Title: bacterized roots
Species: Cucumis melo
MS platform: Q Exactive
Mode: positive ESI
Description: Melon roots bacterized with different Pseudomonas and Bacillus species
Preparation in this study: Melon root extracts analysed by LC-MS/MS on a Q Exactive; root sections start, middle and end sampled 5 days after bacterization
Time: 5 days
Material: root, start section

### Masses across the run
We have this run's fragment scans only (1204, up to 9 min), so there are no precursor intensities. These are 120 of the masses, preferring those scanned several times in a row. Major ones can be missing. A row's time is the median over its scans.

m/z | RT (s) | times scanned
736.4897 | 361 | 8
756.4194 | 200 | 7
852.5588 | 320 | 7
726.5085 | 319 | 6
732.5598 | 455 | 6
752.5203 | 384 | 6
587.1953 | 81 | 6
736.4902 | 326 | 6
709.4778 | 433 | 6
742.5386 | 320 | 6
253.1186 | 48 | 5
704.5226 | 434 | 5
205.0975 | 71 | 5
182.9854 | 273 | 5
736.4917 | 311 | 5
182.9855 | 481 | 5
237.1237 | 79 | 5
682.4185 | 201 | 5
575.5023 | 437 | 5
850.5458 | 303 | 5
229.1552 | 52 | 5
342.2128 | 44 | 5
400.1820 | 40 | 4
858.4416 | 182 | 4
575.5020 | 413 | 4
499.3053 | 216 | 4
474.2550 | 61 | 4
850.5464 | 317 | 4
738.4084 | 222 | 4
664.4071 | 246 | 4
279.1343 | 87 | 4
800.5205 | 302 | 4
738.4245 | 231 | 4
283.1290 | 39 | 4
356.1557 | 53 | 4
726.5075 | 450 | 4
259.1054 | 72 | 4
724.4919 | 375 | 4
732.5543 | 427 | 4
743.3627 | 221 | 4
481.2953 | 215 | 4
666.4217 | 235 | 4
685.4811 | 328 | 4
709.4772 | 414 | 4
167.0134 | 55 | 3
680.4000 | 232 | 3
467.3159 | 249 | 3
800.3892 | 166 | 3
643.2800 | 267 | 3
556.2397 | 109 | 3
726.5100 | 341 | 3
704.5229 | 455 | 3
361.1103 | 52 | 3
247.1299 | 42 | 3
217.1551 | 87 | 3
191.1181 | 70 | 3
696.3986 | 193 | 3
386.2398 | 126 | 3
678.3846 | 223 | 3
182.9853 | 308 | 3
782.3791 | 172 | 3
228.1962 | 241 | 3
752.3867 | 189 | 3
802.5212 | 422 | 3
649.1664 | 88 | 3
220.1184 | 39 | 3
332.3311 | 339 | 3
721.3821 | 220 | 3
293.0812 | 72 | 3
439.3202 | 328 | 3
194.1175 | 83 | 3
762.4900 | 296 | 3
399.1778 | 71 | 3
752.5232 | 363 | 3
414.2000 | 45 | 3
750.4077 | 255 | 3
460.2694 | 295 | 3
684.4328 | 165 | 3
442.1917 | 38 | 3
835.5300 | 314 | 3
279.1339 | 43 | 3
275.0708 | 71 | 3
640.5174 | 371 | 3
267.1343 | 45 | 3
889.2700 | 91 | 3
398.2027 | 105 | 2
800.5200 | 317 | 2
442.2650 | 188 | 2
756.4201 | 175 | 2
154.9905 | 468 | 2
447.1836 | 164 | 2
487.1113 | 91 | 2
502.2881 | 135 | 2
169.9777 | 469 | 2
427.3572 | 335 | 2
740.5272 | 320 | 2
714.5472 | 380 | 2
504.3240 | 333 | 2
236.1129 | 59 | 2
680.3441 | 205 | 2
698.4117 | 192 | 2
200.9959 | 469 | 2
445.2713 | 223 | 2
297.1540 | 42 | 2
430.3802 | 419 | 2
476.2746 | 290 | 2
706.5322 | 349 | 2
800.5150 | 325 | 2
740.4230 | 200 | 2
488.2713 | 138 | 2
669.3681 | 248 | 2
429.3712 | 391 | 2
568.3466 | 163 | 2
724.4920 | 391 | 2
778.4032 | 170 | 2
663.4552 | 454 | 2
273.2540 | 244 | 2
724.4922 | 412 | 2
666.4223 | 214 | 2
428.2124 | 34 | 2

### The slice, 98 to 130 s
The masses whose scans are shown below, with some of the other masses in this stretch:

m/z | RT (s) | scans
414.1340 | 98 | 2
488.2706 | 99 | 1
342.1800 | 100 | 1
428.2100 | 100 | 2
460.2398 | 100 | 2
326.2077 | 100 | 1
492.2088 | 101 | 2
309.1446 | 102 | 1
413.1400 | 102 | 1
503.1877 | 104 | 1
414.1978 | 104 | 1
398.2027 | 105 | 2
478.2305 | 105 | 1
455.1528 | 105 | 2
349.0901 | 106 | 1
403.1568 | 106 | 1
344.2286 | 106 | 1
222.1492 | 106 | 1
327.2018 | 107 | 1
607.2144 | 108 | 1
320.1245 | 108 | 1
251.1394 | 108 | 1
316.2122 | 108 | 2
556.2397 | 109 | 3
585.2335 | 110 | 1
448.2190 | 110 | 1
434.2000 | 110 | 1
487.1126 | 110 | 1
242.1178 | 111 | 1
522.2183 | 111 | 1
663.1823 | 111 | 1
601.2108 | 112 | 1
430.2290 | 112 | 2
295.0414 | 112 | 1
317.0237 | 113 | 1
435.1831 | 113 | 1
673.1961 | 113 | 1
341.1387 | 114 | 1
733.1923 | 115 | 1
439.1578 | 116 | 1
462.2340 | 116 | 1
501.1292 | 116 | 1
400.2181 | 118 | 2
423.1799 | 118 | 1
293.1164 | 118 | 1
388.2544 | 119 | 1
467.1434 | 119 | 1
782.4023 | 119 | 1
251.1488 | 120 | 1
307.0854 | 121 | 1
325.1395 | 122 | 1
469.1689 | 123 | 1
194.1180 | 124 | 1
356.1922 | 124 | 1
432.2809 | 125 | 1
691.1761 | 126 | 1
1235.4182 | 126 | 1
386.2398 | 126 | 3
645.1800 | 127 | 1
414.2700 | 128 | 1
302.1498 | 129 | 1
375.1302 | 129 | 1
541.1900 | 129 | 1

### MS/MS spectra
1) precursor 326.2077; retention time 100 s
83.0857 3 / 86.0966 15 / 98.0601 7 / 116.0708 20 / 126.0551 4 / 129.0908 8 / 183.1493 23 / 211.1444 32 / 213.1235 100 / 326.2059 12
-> Ion C16H28N3O4+, likely [M+H]+ of C16H27N3O4; structure open. Class: Polypeptides.
Possible structures for C16H27N3O4 [M+H]+ (probability): Ile-Pro-Pro, CCC(C)C(N)C(=O)N1CCCC1C(=O)N1CCCC1C(=O)O 0.47 | Leu-Pro-Pro, CC(C)CC(N)C(=O)N1CCCC1C(=O)N1CCCC1C(=O)O 0.32 | none of these 0.21
Peak formulas, by exact mass: 326.2059 precursor | 213.1235 C10H17N2O3+ (loss of C6H11NO) | 211.1444 C11H19N2O2+ (loss of C5H9NO2) | 183.1493 C10H19N2O+ (loss of C6H9NO3) | 129.0908 C7H13O2+ (loss of C9H15N3O2) | 116.0708 C5H10NO2+ | 98.0601 C5H8NO+ | 86.0966 C5H12N+

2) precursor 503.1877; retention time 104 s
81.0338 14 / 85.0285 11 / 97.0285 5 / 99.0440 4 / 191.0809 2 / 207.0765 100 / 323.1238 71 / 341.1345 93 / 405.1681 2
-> Ion C21H31N2O12+, likely [M+H]+ of C21H30N2O12; structure open.
Peak formulas, by exact mass: 341.1345 C15H21N2O7+ (loss of C6H10O5) | 323.1238 C15H19N2O6+ (loss of C6H12O6) | 207.0765 C10H11N2O3+ | 99.0440 C5H7O2+ | 97.0285 C5H5O2+ | 85.0285 C4H5O2+ | 81.0338 C5H5O+

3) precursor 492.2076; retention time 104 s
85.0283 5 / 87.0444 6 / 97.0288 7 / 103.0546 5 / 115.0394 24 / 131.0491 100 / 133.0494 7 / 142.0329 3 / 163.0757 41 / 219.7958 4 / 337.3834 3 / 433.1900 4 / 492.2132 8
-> Ion C21H34NO12+, likely [M+NH4]+ of C21H30O12; structure open.
Possible structures for C21H30O12 [M+NH4]+ (probability): COc1cc(C=CCO)ccc1OC1OC(CO)C(O)C(OC2OCC(O)(CO)C2O)C1O 0.06 | COc1cc(C=CCOC2OC(COC3OCC(O)(CO)C3O)C(O)C(O)C2O)ccc1O 0.04 | COc1cc(C=CCO)ccc1OC1OC(COC2OCC(O)(CO)C2O)C(O)C(O)C1O 0.04 | none of these 0.86
Peak formulas, by exact mass: 492.2132 precursor | 163.0757 C10H11O2+ | 133.0494 C5H9O4+ | 131.0491 C9H7O+ | 115.0394 C5H7O3+ | 103.0546 C8H7+ | 97.0288 C5H5O2+ | 87.0444 C4H7O2+ | 85.0283 C4H5O2+

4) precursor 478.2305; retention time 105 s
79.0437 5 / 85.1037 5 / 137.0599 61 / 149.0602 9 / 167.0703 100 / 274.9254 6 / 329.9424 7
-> Tentative formulas, best first: C21H36NO11+, score 0.13.

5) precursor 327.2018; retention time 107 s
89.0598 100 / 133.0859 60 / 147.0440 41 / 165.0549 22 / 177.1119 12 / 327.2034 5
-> [M+H]+ of C14H30O8, probably heptaethylene glycol, OCCOCCOCCOCCOCCOCCOCCO. Class: Organooxygen compounds.
Possible structures for C14H30O8 [M+H]+ (probability): heptaethylene glycol, OCCOCCOCCOCCOCCOCCOCCO 0.89 | none of these 0.11
Peak formulas, by exact mass: 327.2034 precursor | 177.1119 C8H17O4+ (*CCOCCOCCOCCO) | 165.0549 C9H9O3+ | 147.0440 C9H7O2+ | 133.0859 C6H13O3+ (*CCOCCOCCO) | 89.0598 C4H9O2+ (*CCOCCO)

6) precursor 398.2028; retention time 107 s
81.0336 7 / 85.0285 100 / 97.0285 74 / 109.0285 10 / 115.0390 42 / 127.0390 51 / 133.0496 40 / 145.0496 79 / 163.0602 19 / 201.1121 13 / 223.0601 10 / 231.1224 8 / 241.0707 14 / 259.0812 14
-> Tentatively C=C(C)CCOC1OC(COC2OCC(O)C(O)C2O)C(O)C(O)C1O or a related isomer (C16H28O10, [M+NH4]+). Class: Fatty Acyls.
Possible structures for C16H28O10 [M+NH4]+ (probability): C=C(C)CCOC1OC(COC2OCC(O)C(O)C2O)C(O)C(O)C1O 0.08 | C=C(C)CCOC1OC(COC2OC(CO)C(O)C2O)C(O)C(O)C1O 0.05 | CCC=CCOC1OC(COC2OCC(O)C(O)C2O)C(O)C(O)C1O 0.05 | none of these 0.82
Peak formulas, by exact mass: 231.1224 C11H19O5+ (loss of C5H13NO5) | 201.1121 C10H17O4+ (loss of C6H15NO6) | 163.0602 C6H11O5+ | 145.0496 C6H9O4+ | 133.0496 C5H9O4+ | 127.0390 C6H7O3+ | 115.0390 C5H7O3+ | 109.0285 C6H5O2+ | 97.0285 C5H5O2+ | 85.0285 C4H5O2+ | 81.0336 C5H5O+

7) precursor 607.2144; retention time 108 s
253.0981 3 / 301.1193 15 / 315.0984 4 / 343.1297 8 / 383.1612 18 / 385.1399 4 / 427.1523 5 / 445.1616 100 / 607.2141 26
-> Neutral losses: C6H10O5 to 445.1616. Tentative formulas, best first: C28H35N2O13+, score 0.59. Assuming C28H35N2O13+: peaks explained: 445.1616 C22H25N2O8+, 427.1523 C27H23O5+, 383.1612 C21H23N2O5+, 343.1297 C18H19N2O5+, 301.1193 C16H17N2O4+.

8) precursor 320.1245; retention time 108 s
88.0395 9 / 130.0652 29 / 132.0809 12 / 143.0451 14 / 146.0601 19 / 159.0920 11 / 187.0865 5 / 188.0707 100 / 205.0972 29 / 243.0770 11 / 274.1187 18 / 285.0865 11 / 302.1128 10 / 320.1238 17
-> Tentatively aspartyltryptophan, NC(CC(=O)O)C(=O)NC(Cc1c[nH]c2ccccc12)C(=O)O or a related isomer (C15H17N3O5, [M+H]+). Class: Carboxylic acids and derivatives.
Peak formulas, by exact mass: 320.1238 precursor | 302.1128 C15H16N3O4+ (loss of H2O) | 285.0865 C15H13N2O4+ (loss of H2O + NH3) | 274.1187 C14H16N3O3+ (loss of CH2O2) | 243.0770 C13H11N2O3+ (loss of C2H7NO2) | 205.0972 C11H13N2O2+ (loss of C4H5NO3) | 188.0707 C11H10NO2+ (loss of C4H8N2O3) | 187.0865 C11H11N2O+ (loss of C4H7NO4) | 159.0920 C10H11N2+ (loss of C5H7NO5) | 146.0601 C9H8NO+ (loss of C6H10N2O4) | 143.0451 C5H7N2O3+ (loss of C10H11NO2) | 132.0809 C9H10N+ (loss of C6H8N2O5) | 130.0652 C9H8N+ (loss of C6H10N2O5) | 88.0395 C3H6NO2+

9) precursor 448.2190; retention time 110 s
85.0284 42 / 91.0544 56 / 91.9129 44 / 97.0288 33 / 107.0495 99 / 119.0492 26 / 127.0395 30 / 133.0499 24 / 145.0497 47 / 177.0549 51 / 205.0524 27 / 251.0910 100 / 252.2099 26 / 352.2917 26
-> Low-mass fragments fit 127.0395 C6H7O3+, 107.0495 C7H7O+, 97.0288 C5H5O2+, 91.0544 C7H7+, 85.0284 C4H5O2+. Often a marker: 91.0544 (benzyl or tropylium); isomers are possible.

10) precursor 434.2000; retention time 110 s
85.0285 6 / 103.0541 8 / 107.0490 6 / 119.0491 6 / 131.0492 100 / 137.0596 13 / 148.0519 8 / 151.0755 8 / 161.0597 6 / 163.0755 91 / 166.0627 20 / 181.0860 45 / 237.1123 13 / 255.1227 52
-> Tentatively COc1cc(C=CCO)ccc1OC(CO)COC1OC(CO)C(O)C(O)C1O or a related isomer (C19H28O10, [M+NH4]+).
Possible structures for C19H28O10 [M+NH4]+ (probability): COc1cc(C=CCO)ccc1OC(CO)COC1OC(CO)C(O)C(O)C1O 0.28 | COc1cc(C=CCOC(CO)COC2OC(CO)C(O)C(O)C2O)ccc1O 0.13 | none of these 0.59
Peak formulas, by exact mass: 255.1227 C13H19O5+ (loss of C6H13NO5) | 237.1123 C13H17O4+ (loss of C6H15NO6) | 181.0860 C10H13O3+ | 166.0627 C9H10O3+• | 163.0755 C10H11O2+ | 161.0597 C10H9O2+ | 151.0755 C9H11O2+ | 137.0596 C8H9O2+ | 131.0492 C9H7O+ | 119.0491 C8H7O+ | 107.0490 C7H7O+ | 103.0541 C8H7+ | 85.0285 C4H5O2+

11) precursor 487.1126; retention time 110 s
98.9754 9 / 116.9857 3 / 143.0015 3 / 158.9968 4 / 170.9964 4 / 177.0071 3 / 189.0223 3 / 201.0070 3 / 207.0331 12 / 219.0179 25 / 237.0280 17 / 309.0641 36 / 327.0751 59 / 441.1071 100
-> Reads as metal adduct ion.

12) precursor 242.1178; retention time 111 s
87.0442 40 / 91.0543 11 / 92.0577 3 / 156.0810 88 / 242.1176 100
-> Ion C15H16NO2+, likely [M]+ of C15H16NO2; structure open. Class: Pyridines and derivatives.
Possible structures for C15H16NO2 [M]+ (probability): O=C(O)CCC[n+]1ccc(-c2ccccc2)cc1 (in silico) 0.22 | none of these 0.78
Peak formulas, by exact mass: 242.1176 precursor | 156.0810 C11H10N+ (loss of C4H6O2) | 91.0543 C7H7+ (loss of C8H9NO2) | 87.0442 C4H7O2+ (loss of C11H9N)

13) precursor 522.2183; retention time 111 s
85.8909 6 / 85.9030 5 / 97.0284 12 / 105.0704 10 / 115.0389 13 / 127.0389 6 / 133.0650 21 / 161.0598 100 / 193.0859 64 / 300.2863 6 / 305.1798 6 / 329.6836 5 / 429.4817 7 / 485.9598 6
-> Ion C22H36NO13+, likely [M+NH4]+ of C22H32O13; structure open. Class: Organooxygen compounds.
Possible structures for C22H32O13 [M+NH4]+ (probability): Tinosinen, COc1cc(C=CCO)cc(OC)c1OC1OC(CO)C(O)C(OC2OCC(O)(CO)C2O)C1O 0.28 | COc1cc(C=CCO)cc(OC)c1OC1OC(CO)C(O)C(O)C1OC1OCC(O)(CO)C1O 0.19 | COc1cc(C=CCO)cc(OC2OC(CO)C(O)C(O)C2OC2OCC(O)(CO)C2O)c1OC 0.05 | COc1cc(C=CCO)cc(OC)c1OC1OCC(O)(COC2OC(CO)C(O)C(O)C2O)C1O 0.05 | COc1cc(C=CCO)cc(OC)c1OC1OC(COC2OCC(O)(CO)C2O)C(O)C(O)C1O 0.05 | none of these 0.38
Peak formulas, by exact mass: 193.0859 C11H13O3+ | 161.0598 C10H9O2+ | 133.0650 C9H9O+ | 127.0389 C6H7O3+ | 115.0389 C5H7O3+ | 105.0704 C8H9+ | 97.0284 C5H5O2+

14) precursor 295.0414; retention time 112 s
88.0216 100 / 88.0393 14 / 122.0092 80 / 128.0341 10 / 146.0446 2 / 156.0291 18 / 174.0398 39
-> Tentative composition C9H15N2O5S2+. Another ion of the same compound would help confirm this.
Peak formulas, by exact mass: 156.0291 C6H6NO4+ (loss of C3H9NOS2) | 128.0341 C5H6NO3+ (loss of C4H9NO2S2) | 88.0393 C3H6NO2+ | 88.0216 C3H6NS+

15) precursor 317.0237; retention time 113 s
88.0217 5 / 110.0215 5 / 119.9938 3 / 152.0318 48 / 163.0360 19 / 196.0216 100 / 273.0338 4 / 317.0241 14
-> Tentative composition C9H14N2NaO5S2+. Class: Carboxylic acids and derivatives.
Peak formulas, by exact mass: 317.0241 precursor | 273.0338 C8H14N2NaO3S2+ (loss of CO2) | 152.0318 C5H7NNaO3+ (loss of C4H7NO2S2) | 110.0215 C3H5NNaO2+ | 88.0217 C3H6NS+

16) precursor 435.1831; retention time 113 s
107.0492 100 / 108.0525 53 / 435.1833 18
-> Ion C17H32NaO11+, likely [M+Na]+ of C17H32O11; structure open. Another ion of the same compound would help confirm this.
Peak formulas, by exact mass: 435.1833 precursor | 107.0492 C7H7O+

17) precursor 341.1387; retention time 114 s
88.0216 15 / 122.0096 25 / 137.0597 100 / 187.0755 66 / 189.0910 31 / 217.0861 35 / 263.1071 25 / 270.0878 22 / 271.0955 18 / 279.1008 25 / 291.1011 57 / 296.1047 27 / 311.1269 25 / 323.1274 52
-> Ion formula C20H21O5+; adduct and structure open.
Peak formulas, by exact mass: 323.1274 C20H19O4+ (loss of H2O) | 311.1269 C19H19O4+ (loss of CH2O) | 296.1047 C18H16O4+• | 291.1011 C19H15O3+ | 279.1008 C18H15O3+ (loss of C2H6O2) | 271.0955 C16H15O4+ (loss of C4H6O) | 270.0878 C16H14O4+• | 263.1071 C18H15O2+ (loss of C2H6O3) | 217.0861 C13H13O3+ (loss of C7H8O2) | 189.0910 C12H13O2+ (loss of C8H8O3) | 187.0755 C12H11O2+ (loss of C8H10O3) | 137.0597 C8H9O2+

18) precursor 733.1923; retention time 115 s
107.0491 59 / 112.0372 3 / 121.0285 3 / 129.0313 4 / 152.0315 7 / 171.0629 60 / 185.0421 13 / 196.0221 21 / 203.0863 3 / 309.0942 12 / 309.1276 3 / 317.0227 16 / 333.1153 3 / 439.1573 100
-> Low-mass fragments fit 107.0491 C7H7O+. Tentative formulas, best first: C27H38N2NaO20+, score 0.12.

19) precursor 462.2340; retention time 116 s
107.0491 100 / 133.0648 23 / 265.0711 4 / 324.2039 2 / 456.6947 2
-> Tentative composition C21H36NO10+.
Peak formulas, by exact mass: 133.0648 C9H9O+ | 107.0491 C7H7O+

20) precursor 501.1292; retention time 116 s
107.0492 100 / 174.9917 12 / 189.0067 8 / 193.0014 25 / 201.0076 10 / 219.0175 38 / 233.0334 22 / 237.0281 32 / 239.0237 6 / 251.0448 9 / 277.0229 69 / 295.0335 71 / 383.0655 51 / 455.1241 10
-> Reads as metal adduct ion.

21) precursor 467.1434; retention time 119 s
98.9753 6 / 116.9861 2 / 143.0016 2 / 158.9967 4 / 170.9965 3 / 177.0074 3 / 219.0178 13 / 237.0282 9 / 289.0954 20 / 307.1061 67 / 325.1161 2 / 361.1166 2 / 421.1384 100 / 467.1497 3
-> Reads as metal adduct ion.

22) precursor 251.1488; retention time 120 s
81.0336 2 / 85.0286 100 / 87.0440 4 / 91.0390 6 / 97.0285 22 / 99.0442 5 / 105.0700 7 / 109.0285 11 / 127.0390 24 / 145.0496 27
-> Ion C11H23O6+, likely [M+H]+ of C11H22O6; structure open.
Peak formulas, by exact mass: 127.0390 C6H7O3+ | 109.0285 C6H5O2+ | 105.0700 C8H9+ | 99.0442 C5H7O2+ | 97.0285 C5H5O2+ | 91.0390 C3H7O3+ (loss of C8H16O3) | 87.0440 C4H7O2+ (loss of C7H16O4) | 85.0286 C4H5O2+

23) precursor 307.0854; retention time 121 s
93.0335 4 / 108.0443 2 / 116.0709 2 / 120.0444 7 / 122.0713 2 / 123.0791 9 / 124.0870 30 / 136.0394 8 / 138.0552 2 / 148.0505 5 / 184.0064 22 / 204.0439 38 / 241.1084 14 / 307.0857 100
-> [M+H]+ of C13H14N4O3S, probably Cc1cc(C)nc(NS(=O)(=O)c2ccc(NC=O)cc2)n1. Class: Benzene and substituted derivatives.
Possible structures for C13H14N4O3S [M+H]+ (probability): Cc1cc(C)nc(NS(=O)(=O)c2ccc(NC=O)cc2)n1 0.73 | none of these 0.27
Peak formulas, by exact mass: 307.0857 precursor | 241.1084 C13H13N4O+ (loss of H2O2S) | 204.0439 C6H10N3O3S+ (loss of C7H5N) | 184.0064 C7H6NO3S+ (*S(=O)(=O)c1ccc(NC=O)cc1) | 148.0505 C7H6N3O+ (loss of C6H9NO2S) | 138.0552 C7H8NO2+ (loss of C6H7N3OS) | 136.0394 C7H6NO2+ (loss of C6H9N3OS) | 124.0870 C6H10N3+ (*Nc1nc(C)cc(C)n1) | 123.0791 C6H9N3+• | 122.0713 C6H8N3+ (*Nc1nc(C)cc(C)n1) | 120.0444 C7H6NO+ (*c1ccc(NC=O)cc1) | 116.0709 C5H10NO2+ (loss of C8H5N3OS) | 108.0443 C6H6NO+ (loss of C7H9N3O2S) | 93.0335 C6H5O+

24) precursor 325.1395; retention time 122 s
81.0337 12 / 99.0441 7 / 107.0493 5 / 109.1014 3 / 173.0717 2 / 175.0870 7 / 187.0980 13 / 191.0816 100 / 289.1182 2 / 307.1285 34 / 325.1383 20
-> [M+H]+ of C15H20N2O6, probably Quinoxalinedione + 2Methyl +, Cc1cc2[nH]c(=O)c(=O)n(CC(O)C(O)C(O)CO)c2cc1C. Class: Diazanaphthalenes. A better scan would help confirm this.
Possible structures for C15H20N2O6 [M+H]+ (probability): Quinoxalinedione + 2Methyl +, Cc1cc2[nH]c(=O)c(=O)n(CC(O)C(O)C(O)CO)c2cc1C 0.73 | none of these 0.27
Peak formulas, by exact mass: 325.1383 precursor | 307.1285 C15H19N2O5+ (loss of H2O) | 191.0816 C10H11N2O2+ (*n1c(=O)c(=O)[nH]c2cc(C)c(C)cc21) | 175.0870 C10H11N2O+ (loss of C5H10O5) | 107.0493 C7H7O+ | 99.0441 C5H7O2+ | 81.0337 C5H5O+

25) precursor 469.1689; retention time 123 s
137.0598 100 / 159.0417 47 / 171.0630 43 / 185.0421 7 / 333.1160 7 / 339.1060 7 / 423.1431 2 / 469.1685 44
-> [M+Na]+ of C20H30O11; probably CCC(C)(O)C(O)C(=O)OCc1ccc(OC2OC(CO)C(O)C(O)C2O)c(OC)c1 or a near isomer. Class: Organooxygen compounds.
Possible structures for C20H30O11 [M+Na]+ (probability): CCC(C)(O)C(O)C(=O)OCc1ccc(OC2OC(CO)C(O)C(O)C2O)c(OC)c1 0.23 | none of these 0.77
Peak formulas, by exact mass: 469.1685 precursor | 339.1060 C14H20NaO8+ (loss of C6H10O3) | 333.1160 C12H22NaO9+ (loss of C8H8O2) | 185.0421 C6H10NaO5+ | 171.0630 C6H12NaO4+ | 159.0417 C8H8NaO2+ | 137.0598 C8H9O2+

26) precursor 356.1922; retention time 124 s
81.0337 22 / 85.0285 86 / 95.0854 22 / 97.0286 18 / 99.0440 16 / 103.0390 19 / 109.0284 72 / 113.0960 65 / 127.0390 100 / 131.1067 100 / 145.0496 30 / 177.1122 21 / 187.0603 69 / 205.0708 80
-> Ion C14H30NO9+, likely [M+NH4]+ of C14H26O9; structure open. A better scan would help confirm this.
Peak formulas, by exact mass: 187.0603 C8H11O5+ | 177.1122 C8H17O4+ (loss of C6H13NO5) | 145.0496 C6H9O4+ | 131.1067 C7H15O2+ | 127.0390 C6H7O3+ | 113.0960 C7H13O+ | 109.0284 C6H5O2+ | 103.0390 C4H7O3+ | 99.0440 C5H7O2+ | 97.0286 C5H5O2+ | 95.0854 C7H11+ | 85.0285 C4H5O2+ | 81.0337 C5H5O+

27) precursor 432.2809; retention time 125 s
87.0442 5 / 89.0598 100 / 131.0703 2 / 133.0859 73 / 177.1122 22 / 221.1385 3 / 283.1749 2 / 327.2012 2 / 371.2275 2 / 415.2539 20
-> [M+NH4]+ of C18H38O10, probably Nonaethylene glycol, OCCOCCOCCOCCOCCOCCOCCOCCOCCO. Class: Organooxygen compounds.
Possible structures for C18H38O10 [M+NH4]+ (probability): Nonaethylene glycol, OCCOCCOCCOCCOCCOCCOCCOCCOCCO 0.88 | none of these 0.12
Peak formulas, by exact mass: 415.2539 C18H39O10+ (loss of NH3) | 177.1122 C8H17O4+ (*CCOCCOCCOCCO) | 133.0859 C6H13O3+ (*CCOCCOCCO) | 89.0598 C4H9O2+ (*CCOCCO) | 87.0442 C4H7O2+

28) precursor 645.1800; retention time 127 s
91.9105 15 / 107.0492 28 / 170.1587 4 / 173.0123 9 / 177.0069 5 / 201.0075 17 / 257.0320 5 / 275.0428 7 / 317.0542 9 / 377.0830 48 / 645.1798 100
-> Tentative composition C29H34NaO15+.
Peak formulas, by exact mass: 645.1798 precursor | 377.0830 C16H18NaO9+ | 107.0492 C7H7O+

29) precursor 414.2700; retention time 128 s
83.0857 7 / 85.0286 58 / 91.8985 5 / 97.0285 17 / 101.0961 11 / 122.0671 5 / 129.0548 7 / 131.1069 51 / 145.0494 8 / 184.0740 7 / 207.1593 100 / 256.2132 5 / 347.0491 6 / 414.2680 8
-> Tentative composition C18H40NO9+.
Peak formulas, by exact mass: 414.2680 precursor | 207.1593 C10H23O4+ | 145.0494 C6H9O4+ | 131.1069 C7H15O2+ | 129.0548 C6H9O3+ | 101.0961 C6H13O+ | 97.0285 C5H5O2+ | 85.0286 C4H5O2+ | 83.0857 C6H11+

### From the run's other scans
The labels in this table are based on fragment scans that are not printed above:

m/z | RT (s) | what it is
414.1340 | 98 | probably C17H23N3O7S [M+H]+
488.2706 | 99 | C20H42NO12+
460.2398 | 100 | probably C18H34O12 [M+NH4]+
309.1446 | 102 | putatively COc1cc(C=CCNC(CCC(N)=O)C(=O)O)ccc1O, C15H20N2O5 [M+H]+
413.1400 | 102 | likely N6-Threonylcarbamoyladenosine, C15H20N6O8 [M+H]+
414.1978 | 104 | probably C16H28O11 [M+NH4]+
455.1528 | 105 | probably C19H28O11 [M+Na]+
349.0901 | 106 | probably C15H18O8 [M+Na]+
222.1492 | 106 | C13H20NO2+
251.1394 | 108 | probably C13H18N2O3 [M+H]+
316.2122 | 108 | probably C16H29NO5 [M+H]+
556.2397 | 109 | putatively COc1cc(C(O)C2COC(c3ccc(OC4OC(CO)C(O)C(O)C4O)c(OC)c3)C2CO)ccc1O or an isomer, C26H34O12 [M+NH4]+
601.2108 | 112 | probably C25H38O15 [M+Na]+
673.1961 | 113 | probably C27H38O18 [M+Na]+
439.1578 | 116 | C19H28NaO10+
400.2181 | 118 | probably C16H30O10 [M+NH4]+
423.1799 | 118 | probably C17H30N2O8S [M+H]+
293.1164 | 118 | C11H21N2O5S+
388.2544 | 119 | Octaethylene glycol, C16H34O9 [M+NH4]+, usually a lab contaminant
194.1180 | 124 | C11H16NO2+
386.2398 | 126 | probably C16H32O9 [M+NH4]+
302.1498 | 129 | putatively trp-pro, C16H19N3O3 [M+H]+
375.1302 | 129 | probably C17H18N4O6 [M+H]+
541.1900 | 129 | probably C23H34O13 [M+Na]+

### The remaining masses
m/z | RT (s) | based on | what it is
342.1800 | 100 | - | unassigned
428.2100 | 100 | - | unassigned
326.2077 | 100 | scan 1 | probably C16H27N3O4 [M+H]+
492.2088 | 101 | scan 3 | probably C21H30O12 [M+NH4]+
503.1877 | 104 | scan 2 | probably C21H30N2O12 [M+H]+
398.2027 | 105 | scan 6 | tentatively C=C(C)CCOC1OC(COC2OCC(O)C(O)C2O)C(O)C(O)C1O or an isomer, C16H28O10 [M+NH4]+
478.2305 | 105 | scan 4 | unassigned
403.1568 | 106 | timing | probably [M+Na]+ of the molecule that gives 398.2027 (tentatively C=C(C)CCOC1OC(COC2OCC(O)C(O)C2O)C(O)C(O)C1O or an isomer)
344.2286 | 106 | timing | probably [M+NH4]+ of the molecule that gives 327.2018 (likely heptaethylene glycol), usually a lab contaminant
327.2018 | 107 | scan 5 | likely heptaethylene glycol, C14H30O8 [M+H]+, usually a lab contaminant
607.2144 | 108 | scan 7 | unassigned
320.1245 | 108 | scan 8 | tentatively aspartyltryptophan or an isomer, C15H17N3O5 [M+H]+
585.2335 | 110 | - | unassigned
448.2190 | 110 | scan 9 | unassigned
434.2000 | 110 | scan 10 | tentatively COc1cc(C=CCO)ccc1OC(CO)COC1OC(CO)C(O)C(O)C1O or an isomer, C19H28O10 [M+NH4]+
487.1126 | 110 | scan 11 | probably a metal adduct ion
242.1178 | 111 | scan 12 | probably C15H16NO2 [M]+
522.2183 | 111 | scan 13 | probably C22H32O13 [M+NH4]+
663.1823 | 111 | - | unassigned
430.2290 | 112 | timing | probably [M+NH4]+ of the molecule that gives 435.1831 (C17H32O11)
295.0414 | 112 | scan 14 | tentatively C9H15N2O5S2+
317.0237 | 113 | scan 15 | tentatively C9H14N2NaO5S2+
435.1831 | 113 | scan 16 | probably C17H32O11 [M+Na]+
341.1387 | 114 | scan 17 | C20H21O5+
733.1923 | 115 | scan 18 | unassigned
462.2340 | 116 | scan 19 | tentatively C21H36NO10+
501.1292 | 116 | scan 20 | probably a metal adduct ion
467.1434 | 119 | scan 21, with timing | probably [M+2Na-H]+ of the molecule that gives 423.1799 (C17H30N2O8S)
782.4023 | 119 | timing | probably [2M+NH4]+ of the molecule that gives 400.2181 (C16H30O10)
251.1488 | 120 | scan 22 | probably C11H22O6 [M+H]+
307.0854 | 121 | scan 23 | likely Cc1cc(C)nc(NS(=O)(=O)c2ccc(NC=O)cc2)n1, C13H14N4O3S [M+H]+
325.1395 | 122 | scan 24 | likely Quinoxalinedione + 2Methyl +, C15H20N2O6 [M+H]+
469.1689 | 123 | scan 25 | likely CCC(C)(O)C(O)C(=O)OCc1ccc(OC2OC(CO)C(O)C(O)C2O)c(OC)c1 or an isomer, C20H30O11 [M+Na]+
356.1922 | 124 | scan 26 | probably C14H26O9 [M+NH4]+
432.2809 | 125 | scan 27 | likely Nonaethylene glycol, C18H38O10 [M+NH4]+, usually a lab contaminant
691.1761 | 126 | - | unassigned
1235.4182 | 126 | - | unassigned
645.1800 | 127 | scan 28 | tentatively C29H34NaO15+
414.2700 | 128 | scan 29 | tentatively C18H40NO9+

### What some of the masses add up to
- At 105 s, 2 masses probably come from one molecule, tentatively C=C(C)CCOC1OC(COC2OCC(O)C(O)C2O)C(O)C(O)C1O or an isomer (C16H28O10): 398.2027 [M+NH4]+ and 403.1568 [M+Na]+.
- At 107 s, 2 masses probably come from one molecule, likely heptaethylene glycol (C14H30O8), usually a lab contaminant: 327.2018 [M+H]+ and 344.2286 [M+NH4]+.
- At 113 s, 2 masses probably come from one molecule, C17H32O11: 435.1831 [M+Na]+ and 430.2290 [M+NH4]+.
- At 118 s, 2 masses probably come from one molecule, C16H30O10: 400.2181 [M+NH4]+ and 782.4023 [2M+NH4]+.
- At 118 s, 2 masses probably come from one molecule, C17H30N2O8S: 423.1799 [M+H]+ and 467.1434 [M+2Na-H]+.